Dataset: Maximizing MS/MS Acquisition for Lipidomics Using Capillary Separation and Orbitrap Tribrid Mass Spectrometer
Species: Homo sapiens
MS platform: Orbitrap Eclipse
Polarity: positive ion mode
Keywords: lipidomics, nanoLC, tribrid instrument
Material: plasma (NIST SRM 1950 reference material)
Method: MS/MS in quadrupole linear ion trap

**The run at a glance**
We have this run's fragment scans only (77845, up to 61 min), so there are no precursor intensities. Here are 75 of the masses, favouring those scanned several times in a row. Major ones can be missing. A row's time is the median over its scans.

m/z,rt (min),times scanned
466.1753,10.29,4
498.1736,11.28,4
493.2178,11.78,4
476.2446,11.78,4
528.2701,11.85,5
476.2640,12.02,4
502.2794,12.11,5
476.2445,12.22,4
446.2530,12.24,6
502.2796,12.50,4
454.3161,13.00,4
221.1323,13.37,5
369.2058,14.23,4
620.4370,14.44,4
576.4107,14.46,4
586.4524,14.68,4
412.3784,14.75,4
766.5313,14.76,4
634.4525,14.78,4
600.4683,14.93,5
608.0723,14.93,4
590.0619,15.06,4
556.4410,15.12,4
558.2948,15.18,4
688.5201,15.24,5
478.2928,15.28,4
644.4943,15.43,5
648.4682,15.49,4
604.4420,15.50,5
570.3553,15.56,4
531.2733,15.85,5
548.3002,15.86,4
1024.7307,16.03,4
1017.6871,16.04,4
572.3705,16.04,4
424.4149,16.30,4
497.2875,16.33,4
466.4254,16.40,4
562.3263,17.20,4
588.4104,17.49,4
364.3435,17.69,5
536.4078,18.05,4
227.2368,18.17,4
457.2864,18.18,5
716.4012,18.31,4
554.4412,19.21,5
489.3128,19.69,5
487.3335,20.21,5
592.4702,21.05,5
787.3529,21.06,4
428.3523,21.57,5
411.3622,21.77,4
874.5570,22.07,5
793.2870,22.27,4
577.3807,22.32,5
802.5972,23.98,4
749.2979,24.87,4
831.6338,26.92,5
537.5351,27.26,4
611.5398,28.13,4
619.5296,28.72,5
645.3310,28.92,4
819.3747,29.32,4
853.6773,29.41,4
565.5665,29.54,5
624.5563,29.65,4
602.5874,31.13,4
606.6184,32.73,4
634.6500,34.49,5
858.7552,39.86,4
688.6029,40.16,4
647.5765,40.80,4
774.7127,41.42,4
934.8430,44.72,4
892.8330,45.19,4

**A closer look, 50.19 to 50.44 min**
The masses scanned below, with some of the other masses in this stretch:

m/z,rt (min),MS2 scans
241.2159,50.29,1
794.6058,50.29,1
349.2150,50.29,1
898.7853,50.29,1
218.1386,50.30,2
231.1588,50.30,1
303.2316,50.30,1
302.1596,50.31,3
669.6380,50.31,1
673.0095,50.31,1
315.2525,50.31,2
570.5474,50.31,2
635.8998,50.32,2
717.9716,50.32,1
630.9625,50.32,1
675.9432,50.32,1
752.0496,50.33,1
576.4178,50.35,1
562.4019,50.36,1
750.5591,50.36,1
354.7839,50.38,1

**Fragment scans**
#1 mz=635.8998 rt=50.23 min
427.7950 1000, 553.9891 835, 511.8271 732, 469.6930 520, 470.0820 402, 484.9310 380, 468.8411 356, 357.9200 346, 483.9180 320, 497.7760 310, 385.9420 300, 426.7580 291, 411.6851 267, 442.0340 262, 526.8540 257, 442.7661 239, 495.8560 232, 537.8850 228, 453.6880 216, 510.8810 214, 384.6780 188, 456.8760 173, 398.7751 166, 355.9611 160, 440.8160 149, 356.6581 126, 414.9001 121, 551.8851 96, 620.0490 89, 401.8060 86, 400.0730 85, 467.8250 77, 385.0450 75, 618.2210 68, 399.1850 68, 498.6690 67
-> Reads as inorganic or metal-containing ion.

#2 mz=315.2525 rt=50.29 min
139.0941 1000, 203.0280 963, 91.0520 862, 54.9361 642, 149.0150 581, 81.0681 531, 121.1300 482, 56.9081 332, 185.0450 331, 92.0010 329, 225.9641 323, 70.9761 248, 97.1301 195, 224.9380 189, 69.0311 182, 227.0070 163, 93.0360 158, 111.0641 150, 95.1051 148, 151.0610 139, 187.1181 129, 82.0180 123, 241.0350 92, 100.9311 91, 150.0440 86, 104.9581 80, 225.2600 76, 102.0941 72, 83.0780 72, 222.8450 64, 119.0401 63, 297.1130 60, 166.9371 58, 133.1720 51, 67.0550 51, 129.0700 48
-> Tentative composition C18H35O4+. This scan alone may not settle the call. Much of the strong signal is not assigned to this ion.

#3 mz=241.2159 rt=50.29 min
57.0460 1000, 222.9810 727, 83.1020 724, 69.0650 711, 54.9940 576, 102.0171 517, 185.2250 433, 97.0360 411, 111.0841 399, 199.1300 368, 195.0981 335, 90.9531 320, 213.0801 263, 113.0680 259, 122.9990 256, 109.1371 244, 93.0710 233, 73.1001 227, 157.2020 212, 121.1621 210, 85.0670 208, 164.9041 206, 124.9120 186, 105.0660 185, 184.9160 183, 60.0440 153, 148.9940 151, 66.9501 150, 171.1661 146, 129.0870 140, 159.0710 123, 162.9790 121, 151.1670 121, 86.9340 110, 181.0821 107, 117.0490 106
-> Unknown.

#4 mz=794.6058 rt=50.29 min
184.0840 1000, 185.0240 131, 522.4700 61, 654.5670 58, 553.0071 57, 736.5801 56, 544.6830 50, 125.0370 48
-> Tentative composition C46H85NO7P+. Much of the strong signal is not assigned to this ion.

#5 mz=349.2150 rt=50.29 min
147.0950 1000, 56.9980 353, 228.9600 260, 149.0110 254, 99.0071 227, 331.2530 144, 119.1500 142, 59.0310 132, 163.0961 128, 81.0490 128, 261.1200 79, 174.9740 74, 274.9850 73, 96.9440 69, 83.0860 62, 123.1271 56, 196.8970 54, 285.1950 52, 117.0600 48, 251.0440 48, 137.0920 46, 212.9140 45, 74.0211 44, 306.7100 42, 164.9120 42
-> No confident match or formula.

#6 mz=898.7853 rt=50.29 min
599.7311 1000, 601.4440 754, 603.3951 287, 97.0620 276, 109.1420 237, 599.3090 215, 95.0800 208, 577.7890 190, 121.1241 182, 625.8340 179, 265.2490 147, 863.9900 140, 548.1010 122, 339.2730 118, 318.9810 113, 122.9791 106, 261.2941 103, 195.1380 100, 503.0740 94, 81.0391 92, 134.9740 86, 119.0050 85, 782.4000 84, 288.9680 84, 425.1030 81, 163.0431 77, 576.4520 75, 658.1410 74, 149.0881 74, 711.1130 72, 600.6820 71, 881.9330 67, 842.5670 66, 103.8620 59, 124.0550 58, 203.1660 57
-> Tentative composition C57H104NO6+. Much of the strong signal is not assigned to this ion.

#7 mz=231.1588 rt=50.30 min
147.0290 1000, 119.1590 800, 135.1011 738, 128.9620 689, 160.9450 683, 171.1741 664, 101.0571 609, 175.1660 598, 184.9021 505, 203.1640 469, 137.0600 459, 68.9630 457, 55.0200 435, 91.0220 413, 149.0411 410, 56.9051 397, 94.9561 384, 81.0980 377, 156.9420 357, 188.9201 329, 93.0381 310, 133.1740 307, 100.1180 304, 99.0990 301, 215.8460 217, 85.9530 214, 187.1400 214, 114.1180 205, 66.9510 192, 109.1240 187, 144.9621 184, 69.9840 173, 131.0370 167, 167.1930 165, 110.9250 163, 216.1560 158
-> Losses from the precursor: CO to 203.1640.

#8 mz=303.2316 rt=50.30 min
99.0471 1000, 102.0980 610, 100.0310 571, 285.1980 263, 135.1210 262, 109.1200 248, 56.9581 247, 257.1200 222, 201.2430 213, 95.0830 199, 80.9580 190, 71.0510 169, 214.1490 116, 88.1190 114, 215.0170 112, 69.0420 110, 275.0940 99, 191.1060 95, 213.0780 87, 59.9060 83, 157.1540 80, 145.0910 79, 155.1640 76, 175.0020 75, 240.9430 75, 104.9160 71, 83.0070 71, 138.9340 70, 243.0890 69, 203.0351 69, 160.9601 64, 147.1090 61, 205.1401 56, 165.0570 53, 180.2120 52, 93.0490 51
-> Tentative composition C20H31O2+. Much of the strong signal is not assigned to this ion.

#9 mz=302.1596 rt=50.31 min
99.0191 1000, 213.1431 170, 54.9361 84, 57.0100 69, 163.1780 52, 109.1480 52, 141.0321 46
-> Ion formula C14H24NO6+; adduct and structure open. This scan alone may not settle the call. Much of the strong signal is not assigned to this ion.

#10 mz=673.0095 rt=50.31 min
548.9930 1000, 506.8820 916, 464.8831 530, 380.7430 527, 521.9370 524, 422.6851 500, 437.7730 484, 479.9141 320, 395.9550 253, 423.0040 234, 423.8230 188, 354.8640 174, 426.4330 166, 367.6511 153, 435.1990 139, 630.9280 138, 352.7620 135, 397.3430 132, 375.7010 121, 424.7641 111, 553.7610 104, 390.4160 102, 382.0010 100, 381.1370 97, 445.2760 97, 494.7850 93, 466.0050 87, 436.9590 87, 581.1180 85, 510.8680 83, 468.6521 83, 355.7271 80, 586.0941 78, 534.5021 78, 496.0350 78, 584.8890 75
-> Reads as inorganic or metal-containing ion.

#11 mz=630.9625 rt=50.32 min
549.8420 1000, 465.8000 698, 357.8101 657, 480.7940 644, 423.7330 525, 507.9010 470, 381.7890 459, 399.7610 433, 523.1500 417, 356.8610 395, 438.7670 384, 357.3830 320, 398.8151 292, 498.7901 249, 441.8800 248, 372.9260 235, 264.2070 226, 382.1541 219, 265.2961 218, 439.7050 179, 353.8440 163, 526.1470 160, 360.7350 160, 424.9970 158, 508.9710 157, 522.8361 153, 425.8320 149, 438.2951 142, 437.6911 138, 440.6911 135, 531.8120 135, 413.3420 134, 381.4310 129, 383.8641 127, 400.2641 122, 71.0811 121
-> Reads as inorganic or metal-containing ion.

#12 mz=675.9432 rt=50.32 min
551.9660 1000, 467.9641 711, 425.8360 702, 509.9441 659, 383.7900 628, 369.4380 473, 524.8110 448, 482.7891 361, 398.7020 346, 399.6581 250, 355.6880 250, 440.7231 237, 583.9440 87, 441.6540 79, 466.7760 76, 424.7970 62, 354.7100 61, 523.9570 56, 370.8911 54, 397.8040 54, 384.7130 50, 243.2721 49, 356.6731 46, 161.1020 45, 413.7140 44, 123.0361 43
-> Reads as inorganic or metal-containing ion.

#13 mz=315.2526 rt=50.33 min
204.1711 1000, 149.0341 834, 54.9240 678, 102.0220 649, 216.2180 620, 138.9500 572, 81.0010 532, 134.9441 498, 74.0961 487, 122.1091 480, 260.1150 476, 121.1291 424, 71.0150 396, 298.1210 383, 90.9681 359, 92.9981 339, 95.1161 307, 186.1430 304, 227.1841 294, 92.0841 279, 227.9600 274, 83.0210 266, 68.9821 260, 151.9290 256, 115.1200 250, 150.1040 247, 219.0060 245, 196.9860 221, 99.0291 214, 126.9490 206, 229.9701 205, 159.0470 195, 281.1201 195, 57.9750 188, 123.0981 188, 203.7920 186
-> Tentative composition C18H35O4+. This scan alone may not settle the call. Much of the strong signal is not assigned to this ion.

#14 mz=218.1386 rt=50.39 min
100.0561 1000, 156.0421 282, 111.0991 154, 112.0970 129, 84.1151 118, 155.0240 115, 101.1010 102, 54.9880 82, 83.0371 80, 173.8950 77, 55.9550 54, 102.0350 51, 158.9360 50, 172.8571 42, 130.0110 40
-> Tentative composition C10H20NO4+. Much of the strong signal is not assigned to this ion.

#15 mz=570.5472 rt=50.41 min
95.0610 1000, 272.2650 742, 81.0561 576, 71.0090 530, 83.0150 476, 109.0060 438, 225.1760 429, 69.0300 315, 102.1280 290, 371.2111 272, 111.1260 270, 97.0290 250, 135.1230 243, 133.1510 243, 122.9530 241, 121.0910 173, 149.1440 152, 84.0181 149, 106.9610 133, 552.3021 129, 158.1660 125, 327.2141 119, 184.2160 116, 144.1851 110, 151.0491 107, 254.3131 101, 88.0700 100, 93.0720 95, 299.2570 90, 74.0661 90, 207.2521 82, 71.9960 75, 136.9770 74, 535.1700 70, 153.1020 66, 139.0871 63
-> Unknown.

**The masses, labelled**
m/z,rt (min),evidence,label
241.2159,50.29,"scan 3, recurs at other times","unassigned (perhaps background, or a peak's tail)"
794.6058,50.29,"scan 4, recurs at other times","tentatively C46H85NO7P+ (the spectrum may be mixed) (perhaps background, or a peak's tail)"
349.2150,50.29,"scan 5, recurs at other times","unassigned (perhaps background, or a peak's tail)"
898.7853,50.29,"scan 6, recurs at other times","tentatively C57H104NO6+ (the spectrum may be mixed) (perhaps background, or a peak's tail)"
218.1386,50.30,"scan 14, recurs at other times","tentatively C10H20NO4+ (the spectrum may be mixed) (perhaps background, or a peak's tail)"
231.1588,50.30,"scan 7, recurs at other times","unassigned (perhaps background, or a peak's tail)"
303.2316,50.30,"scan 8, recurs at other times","tentatively C20H31O2+ (the spectrum may be mixed) (perhaps background, or a peak's tail)"
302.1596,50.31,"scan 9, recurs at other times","probably C14H24NO6+ (the spectrum may be mixed) (perhaps background, or a peak's tail)"
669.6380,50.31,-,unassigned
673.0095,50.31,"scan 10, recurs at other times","probably an inorganic or metal-containing ion (perhaps background, or a peak's tail)"
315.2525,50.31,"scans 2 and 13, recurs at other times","tentatively C18H35O4+ (the spectrum may be mixed) (perhaps background, or a peak's tail)"
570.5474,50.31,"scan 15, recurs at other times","unassigned (perhaps background, or a peak's tail)"
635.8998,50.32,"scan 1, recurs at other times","probably an inorganic or metal-containing ion (perhaps background, or a peak's tail)"
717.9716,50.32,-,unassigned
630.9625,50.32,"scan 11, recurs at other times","probably an inorganic or metal-containing ion (perhaps background, or a peak's tail)"
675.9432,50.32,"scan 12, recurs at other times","probably an inorganic or metal-containing ion (perhaps background, or a peak's tail)"
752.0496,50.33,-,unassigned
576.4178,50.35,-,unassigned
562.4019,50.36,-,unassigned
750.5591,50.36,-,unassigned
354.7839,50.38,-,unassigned